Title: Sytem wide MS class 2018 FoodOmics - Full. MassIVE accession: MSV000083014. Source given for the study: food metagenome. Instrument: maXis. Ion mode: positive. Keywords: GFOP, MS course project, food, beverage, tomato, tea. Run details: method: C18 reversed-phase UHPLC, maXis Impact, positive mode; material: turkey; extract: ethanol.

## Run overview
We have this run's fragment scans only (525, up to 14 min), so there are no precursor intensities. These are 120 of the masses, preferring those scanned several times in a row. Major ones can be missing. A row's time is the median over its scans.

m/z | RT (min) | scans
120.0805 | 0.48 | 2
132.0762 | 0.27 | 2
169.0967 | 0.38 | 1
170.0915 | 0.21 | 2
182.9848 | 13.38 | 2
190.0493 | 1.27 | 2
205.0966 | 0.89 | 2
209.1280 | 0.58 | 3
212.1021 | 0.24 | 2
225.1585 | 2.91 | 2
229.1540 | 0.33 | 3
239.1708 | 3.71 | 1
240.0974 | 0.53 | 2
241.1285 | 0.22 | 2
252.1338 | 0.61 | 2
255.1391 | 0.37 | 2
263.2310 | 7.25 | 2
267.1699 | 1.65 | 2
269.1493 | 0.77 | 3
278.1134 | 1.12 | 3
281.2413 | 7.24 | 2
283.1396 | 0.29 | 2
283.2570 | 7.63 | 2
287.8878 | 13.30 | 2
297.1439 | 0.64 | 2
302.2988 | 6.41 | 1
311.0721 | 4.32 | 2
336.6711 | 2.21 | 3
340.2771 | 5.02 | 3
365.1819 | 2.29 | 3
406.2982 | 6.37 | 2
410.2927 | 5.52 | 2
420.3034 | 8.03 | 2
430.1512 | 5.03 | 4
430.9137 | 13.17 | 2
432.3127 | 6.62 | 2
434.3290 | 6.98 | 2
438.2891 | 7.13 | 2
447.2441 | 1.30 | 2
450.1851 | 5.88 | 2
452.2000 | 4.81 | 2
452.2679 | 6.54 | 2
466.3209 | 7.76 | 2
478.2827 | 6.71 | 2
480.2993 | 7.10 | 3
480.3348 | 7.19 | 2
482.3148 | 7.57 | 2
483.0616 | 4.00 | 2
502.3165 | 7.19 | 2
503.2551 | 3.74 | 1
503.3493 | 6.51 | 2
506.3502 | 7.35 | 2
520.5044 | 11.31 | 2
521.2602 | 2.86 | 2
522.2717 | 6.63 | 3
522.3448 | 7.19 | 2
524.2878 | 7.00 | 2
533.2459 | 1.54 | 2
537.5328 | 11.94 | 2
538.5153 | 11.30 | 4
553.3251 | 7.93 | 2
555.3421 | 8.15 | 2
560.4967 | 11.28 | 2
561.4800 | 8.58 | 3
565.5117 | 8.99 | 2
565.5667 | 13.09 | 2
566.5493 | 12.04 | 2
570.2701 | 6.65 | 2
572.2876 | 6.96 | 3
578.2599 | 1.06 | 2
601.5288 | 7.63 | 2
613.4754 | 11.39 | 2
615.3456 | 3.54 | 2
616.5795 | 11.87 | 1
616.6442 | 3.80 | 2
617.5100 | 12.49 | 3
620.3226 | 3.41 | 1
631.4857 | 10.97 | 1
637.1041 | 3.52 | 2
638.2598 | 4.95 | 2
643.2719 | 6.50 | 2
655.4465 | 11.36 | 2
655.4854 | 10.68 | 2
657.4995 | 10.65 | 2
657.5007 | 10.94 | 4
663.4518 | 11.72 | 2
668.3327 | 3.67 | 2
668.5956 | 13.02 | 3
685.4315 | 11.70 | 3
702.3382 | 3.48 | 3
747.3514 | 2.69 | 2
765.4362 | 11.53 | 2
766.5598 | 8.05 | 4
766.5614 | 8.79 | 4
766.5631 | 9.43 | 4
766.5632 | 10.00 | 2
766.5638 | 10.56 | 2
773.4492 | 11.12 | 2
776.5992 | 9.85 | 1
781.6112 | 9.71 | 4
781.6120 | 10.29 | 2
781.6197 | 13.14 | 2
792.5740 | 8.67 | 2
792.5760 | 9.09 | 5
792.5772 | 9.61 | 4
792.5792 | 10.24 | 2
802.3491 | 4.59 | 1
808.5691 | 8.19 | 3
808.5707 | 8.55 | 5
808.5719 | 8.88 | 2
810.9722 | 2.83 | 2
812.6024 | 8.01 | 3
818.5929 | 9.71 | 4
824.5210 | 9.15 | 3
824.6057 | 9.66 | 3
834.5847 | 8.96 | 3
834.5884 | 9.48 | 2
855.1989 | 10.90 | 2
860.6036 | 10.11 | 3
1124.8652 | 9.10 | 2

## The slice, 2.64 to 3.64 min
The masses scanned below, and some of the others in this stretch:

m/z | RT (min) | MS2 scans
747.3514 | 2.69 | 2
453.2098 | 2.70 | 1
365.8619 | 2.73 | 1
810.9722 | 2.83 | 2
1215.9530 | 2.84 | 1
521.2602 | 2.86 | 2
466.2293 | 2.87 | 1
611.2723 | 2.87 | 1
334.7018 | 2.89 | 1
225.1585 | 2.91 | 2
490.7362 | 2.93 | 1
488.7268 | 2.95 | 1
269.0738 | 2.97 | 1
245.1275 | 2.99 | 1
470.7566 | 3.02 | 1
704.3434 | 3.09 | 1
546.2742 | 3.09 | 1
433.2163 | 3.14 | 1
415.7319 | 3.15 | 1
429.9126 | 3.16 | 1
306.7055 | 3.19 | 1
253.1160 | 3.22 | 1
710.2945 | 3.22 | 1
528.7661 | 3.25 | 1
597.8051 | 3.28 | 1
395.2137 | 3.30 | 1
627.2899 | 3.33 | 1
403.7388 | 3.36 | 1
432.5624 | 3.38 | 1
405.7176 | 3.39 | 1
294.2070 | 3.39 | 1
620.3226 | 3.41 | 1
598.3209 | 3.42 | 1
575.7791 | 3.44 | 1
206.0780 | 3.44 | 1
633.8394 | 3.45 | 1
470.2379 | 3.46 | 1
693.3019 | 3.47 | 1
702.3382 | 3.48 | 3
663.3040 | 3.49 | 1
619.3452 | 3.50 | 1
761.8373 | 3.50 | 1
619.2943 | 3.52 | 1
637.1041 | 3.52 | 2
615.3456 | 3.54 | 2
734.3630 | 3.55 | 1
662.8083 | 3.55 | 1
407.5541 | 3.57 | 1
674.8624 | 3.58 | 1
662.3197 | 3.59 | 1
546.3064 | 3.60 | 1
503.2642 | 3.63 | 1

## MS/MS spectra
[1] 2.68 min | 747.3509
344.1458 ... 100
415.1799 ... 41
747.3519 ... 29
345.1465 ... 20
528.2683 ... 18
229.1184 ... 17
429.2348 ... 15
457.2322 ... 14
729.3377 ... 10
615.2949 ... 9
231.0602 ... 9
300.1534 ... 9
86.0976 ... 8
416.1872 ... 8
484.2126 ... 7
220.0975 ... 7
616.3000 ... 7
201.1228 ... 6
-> Best ion formula, uncertain: C30H51N8O14+.
Assigned peaks: 201.1228: C9H17N2O3+; 220.0975: C12H14NO3+; 231.0602: C8H11N2O6+; 457.2322: C25H33N2O6+; 729.3377: C30H49N8O13+ loss of H2O; 747.3519: C30H51N8O14+ (precursor)

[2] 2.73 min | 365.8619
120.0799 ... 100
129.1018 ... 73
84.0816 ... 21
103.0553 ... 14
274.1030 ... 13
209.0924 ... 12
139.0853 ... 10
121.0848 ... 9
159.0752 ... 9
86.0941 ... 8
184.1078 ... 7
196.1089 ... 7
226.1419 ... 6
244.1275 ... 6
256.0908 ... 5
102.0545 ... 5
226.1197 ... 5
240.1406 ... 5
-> Low-mass fragments fit 120.0799 C8H10N+, 102.0545 C4H8NO2+, 84.0816 C5H10N+. Often a marker: 120.0799 (phenylalanine immonium), 84.0816 (lysine or pipecolate immonium); isomers are possible.

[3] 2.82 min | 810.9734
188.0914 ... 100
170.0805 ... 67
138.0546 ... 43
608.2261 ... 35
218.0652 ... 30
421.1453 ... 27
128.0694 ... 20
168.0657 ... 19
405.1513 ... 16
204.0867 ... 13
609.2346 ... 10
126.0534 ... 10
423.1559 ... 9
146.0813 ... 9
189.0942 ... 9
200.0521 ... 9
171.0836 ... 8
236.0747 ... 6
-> Low-mass fragments fit 168.0657 C8H10NO3+, 146.0813 C6H12NO3+.

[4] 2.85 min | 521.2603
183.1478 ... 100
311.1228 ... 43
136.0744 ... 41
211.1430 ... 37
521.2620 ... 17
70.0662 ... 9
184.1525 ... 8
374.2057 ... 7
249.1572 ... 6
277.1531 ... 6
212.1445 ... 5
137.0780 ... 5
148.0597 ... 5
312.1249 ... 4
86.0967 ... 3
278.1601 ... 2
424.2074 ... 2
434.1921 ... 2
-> C25H37N4O8+; most likely C25H36N4O8 as [M+H]+. No structure assigned. Class: Polypeptides.
Assigned peaks: 136.0744: C6H8N4+•; 148.0597: C5H10NO4+; 211.1430: C11H19N2O2+; 277.1531: C15H21N2O3+; 311.1228: C14H19N2O6+; 374.2057: C20H28N3O4+ loss of C5H9NO4; 521.2620: C25H37N4O8+ (precursor)
Structure candidates for C25H36N4O8 [M+H]+, most likely first: CCC(C)C(NC(=O)C1CCCN1)C(=O)NC(Cc1ccc(O)cc1)C(=O)NC(CCC(=O)O)C(=O)O (in silico): 0.15; CC(C)CC(NC(=O)C1CCCN1)C(=O)NC(Cc1ccc(O)cc1)C(=O)NC(CCC(=O)O)C(=O)O (in silico): 0.09; none of these: 0.76

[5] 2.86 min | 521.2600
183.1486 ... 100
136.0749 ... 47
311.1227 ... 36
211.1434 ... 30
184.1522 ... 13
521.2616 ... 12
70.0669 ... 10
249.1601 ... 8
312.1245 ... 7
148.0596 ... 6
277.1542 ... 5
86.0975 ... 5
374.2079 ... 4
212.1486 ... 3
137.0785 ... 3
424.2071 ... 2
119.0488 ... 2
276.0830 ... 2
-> C25H37N4O8+; most likely C25H36N4O8 as [M+H]+. No structure assigned. Class: Polypeptides.
Assigned peaks: 136.0749: C8H10NO+; 148.0596: C5H10NO4+; 183.1486: C10H19N2O+; 211.1434: C11H19N2O2+; 249.1601: C14H21N2O2+; 277.1542: C15H21N2O3+; 311.1227: C14H19N2O6+; 521.2616: C25H37N4O8+ (precursor)
Structure candidates for C25H36N4O8 [M+H]+, most likely first: CCC(C)C(NC(=O)C1CCCN1)C(=O)NC(Cc1ccc(O)cc1)C(=O)NC(CCC(=O)O)C(=O)O (in silico): 0.15; CC(C)CC(NC(=O)C1CCCN1)C(=O)NC(Cc1ccc(O)cc1)C(=O)NC(CCC(=O)O)C(=O)O (in silico): 0.09; none of these: 0.76

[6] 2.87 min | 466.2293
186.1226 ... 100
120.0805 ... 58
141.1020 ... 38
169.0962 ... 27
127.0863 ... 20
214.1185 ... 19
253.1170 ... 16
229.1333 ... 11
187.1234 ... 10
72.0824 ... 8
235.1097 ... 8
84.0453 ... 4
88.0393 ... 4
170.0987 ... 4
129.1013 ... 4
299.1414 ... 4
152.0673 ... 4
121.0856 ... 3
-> C21H32N5O7+; most likely C21H31N5O7 as [M+H]+. No structure assigned. Class: Polypeptides.
Assigned peaks: 84.0453: C4H6NO+; 120.0805: C8H10N+; 127.0863: C6H11N2O+; 141.1020: C7H13N2O+; 169.0962: C8H13N2O2+; 186.1226: C8H16N3O2+; 214.1185: C9H16N3O3+; 229.1333: C14H17N2O+
Structure candidates for C21H31N5O7 [M+H]+, most likely first: CC(C)C(NC(=O)C(N)CC(N)=O)C(=O)NC(Cc1ccccc1)C(=O)NC(CO)C(=O)O (in silico): 0.21; none of these: 0.79

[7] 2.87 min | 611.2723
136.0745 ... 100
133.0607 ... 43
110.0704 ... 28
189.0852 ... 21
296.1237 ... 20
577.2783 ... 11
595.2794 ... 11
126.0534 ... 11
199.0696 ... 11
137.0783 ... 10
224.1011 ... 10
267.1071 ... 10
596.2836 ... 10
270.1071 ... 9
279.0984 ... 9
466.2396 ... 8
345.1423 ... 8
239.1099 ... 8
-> Low-mass fragments fit 110.0704 C5H8N3+. Often a marker: 110.0704 (histidine immonium); isomers are possible.

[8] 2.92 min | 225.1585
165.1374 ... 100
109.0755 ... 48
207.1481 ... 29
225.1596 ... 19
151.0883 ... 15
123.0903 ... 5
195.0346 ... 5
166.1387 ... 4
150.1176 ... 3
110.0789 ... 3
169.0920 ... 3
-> Mass differences fit H2O to 207.1481, C2H4O2 to 165.1374. Low-mass fragments fit 109.0755 C6H9N2+.

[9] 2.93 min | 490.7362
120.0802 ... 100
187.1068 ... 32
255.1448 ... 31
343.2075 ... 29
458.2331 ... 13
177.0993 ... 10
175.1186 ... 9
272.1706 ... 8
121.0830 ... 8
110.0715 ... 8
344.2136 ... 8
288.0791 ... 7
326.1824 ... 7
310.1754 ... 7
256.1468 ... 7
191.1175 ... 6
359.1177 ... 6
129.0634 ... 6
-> Low-mass fragments fit 120.0802 C8H10N+. Often a marker: 120.0802 (phenylalanine immonium); isomers are possible.

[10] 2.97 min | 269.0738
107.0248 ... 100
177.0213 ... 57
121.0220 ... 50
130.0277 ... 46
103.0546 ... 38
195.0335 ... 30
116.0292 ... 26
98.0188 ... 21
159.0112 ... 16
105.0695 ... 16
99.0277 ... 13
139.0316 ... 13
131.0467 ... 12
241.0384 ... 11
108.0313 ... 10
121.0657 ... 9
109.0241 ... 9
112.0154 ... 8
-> Low-mass fragments fit 105.0695 C8H9+, 103.0546 C8H7+.

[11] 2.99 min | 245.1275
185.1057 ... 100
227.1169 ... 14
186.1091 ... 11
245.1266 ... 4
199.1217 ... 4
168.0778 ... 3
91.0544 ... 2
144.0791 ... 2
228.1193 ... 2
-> Mass differences fit H2O to 227.1169, C2H4O2 to 185.1057.

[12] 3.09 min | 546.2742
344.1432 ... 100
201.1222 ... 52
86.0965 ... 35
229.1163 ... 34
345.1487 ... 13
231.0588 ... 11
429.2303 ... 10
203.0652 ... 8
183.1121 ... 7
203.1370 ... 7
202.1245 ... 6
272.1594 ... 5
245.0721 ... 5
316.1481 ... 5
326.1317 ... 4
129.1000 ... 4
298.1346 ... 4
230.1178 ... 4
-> C23H40N5O10+; most likely C23H39N5O10 as [M+H]+. No structure assigned. Class: Polypeptides.
Assigned peaks: 86.0965: C5H12N+; 183.1121: C9H15N2O2+; 229.1163: C8H15N5O3+•; 272.1594: C12H22N3O4+; 326.1317: C9H20N5O8+

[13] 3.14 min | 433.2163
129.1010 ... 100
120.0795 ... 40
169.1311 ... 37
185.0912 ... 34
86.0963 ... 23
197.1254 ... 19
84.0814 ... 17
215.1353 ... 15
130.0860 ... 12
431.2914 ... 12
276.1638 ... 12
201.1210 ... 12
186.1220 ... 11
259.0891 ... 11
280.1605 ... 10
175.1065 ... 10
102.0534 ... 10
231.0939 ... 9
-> Low-mass fragments fit 86.0963 C5H12N+, 84.0814 C5H10N+. Often a marker: 86.0963 (leucine or isoleucine immonium), 84.0814 (lysine or pipecolate immonium); isomers are possible.

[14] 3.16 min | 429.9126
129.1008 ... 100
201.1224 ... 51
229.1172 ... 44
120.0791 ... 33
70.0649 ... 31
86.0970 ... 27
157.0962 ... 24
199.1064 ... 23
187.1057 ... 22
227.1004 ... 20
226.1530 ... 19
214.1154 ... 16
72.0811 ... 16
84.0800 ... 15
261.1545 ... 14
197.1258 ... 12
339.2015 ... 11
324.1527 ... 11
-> Low-mass fragments fit 86.0970 C5H12N+, 84.0800 C5H10N+, 72.0811 C4H10N+, 70.0649 C4H8N+. Often a marker: 86.0970 (leucine or isoleucine immonium), 84.0800 (lysine or pipecolate immonium), 70.0649 (proline immonium); isomers are possible.

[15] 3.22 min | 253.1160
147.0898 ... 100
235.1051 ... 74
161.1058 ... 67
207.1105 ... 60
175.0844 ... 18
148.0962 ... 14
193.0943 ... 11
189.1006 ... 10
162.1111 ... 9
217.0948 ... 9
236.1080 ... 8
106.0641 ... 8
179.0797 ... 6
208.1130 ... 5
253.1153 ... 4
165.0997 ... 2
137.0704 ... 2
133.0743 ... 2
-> Formula candidates: C10H18N2NaO4+ 0.35. Mass differences fit H2O to 235.1051, CH2O2 to 207.1105, C2H4O2 to 193.0943, CH2O2 + H2O to 189.1006. Low-mass fragments fit 148.0962 C6H14NO3+.

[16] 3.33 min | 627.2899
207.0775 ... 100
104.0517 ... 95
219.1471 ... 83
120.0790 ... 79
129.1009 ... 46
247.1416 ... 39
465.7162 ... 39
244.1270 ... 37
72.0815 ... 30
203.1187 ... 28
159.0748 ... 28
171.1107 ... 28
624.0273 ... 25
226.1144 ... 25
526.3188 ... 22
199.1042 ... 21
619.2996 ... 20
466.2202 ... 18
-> Low-mass fragments fit 72.0815 C4H10N+.

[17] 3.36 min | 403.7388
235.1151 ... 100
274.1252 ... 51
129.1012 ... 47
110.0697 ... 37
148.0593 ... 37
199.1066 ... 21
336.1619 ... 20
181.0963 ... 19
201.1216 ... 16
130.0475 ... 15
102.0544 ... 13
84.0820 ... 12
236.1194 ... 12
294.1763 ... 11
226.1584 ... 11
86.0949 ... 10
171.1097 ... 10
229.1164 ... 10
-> Low-mass fragments fit 102.0544 C4H8NO2+.

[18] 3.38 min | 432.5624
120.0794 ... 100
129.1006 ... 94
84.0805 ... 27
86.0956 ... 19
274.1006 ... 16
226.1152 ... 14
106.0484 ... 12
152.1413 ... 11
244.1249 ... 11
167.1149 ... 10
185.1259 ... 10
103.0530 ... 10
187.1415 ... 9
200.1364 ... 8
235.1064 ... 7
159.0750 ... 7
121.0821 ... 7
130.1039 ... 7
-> Low-mass fragments fit 86.0956 C5H12N+, 84.0805 C5H10N+. Often a marker: 86.0956 (leucine or isoleucine immonium), 84.0805 (lysine or pipecolate immonium); isomers are possible.

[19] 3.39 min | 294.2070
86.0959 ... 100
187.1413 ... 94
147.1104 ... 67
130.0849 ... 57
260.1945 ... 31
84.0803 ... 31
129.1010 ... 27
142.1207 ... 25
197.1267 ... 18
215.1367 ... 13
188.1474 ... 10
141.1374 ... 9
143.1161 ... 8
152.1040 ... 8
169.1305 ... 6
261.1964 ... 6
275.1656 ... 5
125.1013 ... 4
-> C17H28NO3+; most likely C17H27NO3 as [M+H]+. No structure assigned. Much of the strong signal is not assigned to this ion.

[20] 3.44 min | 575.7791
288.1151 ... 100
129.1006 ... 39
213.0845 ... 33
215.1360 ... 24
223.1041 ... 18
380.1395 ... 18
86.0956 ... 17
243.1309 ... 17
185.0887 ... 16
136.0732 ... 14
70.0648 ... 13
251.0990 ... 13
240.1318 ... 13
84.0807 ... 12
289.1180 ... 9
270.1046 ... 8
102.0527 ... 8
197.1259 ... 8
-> Low-mass fragments fit 86.0956 C5H12N+, 84.0807 C5H10N+, 70.0648 C4H8N+. Often a marker: 86.0956 (leucine or isoleucine immonium); isomers are possible.

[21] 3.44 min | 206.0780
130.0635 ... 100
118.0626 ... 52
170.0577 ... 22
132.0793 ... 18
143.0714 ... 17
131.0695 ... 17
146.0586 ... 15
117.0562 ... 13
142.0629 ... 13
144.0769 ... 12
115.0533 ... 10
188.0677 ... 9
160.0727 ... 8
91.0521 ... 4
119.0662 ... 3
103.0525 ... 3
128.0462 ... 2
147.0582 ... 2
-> Mass differences fit 2 H2O to 170.0577, CH2O2 + H2O to 142.0629.

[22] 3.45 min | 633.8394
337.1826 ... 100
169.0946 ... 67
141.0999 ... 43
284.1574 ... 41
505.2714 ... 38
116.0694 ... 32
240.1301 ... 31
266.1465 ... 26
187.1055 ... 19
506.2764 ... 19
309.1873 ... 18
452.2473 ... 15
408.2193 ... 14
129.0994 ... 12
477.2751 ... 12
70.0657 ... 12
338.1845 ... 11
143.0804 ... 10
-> Low-mass fragments fit 70.0657 C4H8N+.

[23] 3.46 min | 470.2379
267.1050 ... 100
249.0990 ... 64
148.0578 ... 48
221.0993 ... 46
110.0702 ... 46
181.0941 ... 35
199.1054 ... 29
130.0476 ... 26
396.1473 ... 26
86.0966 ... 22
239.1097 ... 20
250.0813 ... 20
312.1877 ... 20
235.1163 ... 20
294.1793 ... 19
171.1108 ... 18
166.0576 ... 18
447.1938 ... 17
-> Low-mass fragments fit 86.0966 C5H12N+. Often a marker: 86.0966 (leucine or isoleucine immonium); isomers are possible.

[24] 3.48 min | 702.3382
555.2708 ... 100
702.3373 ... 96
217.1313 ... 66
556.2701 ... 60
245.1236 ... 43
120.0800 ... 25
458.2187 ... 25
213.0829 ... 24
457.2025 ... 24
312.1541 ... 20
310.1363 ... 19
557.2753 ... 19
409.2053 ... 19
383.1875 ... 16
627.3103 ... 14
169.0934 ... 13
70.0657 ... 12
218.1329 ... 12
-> Low-mass fragments fit 120.0800 C8H10N+, 70.0657 C4H8N+. Often a marker: 120.0800 (phenylalanine immonium); isomers are possible.

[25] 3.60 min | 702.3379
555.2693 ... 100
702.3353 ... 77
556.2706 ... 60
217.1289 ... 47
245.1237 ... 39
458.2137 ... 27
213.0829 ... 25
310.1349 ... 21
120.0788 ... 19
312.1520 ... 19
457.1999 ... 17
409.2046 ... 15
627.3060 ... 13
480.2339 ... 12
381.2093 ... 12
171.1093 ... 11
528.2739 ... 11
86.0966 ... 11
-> Best formula C38H42F3N7O3 as [M+H]+; not identified further.
Assigned peaks: 86.0966: C5H12N+; 171.1093: C6H14F3N2+; 217.1289: C8H17N4O3+; 627.3060: C36H38F3N6O+ loss of C2H5NO2; 702.3353: C38H43F3N7O3+ (precursor)

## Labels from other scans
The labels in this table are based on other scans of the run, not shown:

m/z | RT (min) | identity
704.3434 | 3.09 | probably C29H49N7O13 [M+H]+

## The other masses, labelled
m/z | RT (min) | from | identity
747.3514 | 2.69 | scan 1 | tentatively C30H51N8O14+
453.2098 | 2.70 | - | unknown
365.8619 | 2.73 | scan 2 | unknown
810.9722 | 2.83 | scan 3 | unknown
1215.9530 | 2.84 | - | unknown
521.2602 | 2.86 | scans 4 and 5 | probably C25H36N4O8 [M+H]+
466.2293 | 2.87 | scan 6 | probably C21H31N5O7 [M+H]+
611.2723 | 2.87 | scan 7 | unknown
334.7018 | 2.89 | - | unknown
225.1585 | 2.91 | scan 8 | unknown
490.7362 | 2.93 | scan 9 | unknown
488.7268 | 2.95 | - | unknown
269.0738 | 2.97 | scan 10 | unknown
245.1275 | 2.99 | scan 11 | unknown
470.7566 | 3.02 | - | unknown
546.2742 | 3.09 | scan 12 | probably C23H39N5O10 [M+H]+
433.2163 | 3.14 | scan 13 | unknown
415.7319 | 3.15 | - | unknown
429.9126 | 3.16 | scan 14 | unknown
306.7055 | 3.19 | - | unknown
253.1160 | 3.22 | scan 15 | unknown
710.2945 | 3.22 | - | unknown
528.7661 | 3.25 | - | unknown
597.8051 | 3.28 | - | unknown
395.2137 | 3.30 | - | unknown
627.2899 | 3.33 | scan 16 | unknown
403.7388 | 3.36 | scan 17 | unknown
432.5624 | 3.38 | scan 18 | unknown
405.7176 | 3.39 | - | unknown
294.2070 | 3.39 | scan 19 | probably C17H27NO3 [M+H]+ (the spectrum may be mixed)
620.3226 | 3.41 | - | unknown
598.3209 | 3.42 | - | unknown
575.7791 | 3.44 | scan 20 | unknown
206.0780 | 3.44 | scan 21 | unknown
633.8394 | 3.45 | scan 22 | unknown
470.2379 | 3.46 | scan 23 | unknown
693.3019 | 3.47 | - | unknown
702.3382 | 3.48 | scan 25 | probably C38H42F3N7O3 [M+H]+
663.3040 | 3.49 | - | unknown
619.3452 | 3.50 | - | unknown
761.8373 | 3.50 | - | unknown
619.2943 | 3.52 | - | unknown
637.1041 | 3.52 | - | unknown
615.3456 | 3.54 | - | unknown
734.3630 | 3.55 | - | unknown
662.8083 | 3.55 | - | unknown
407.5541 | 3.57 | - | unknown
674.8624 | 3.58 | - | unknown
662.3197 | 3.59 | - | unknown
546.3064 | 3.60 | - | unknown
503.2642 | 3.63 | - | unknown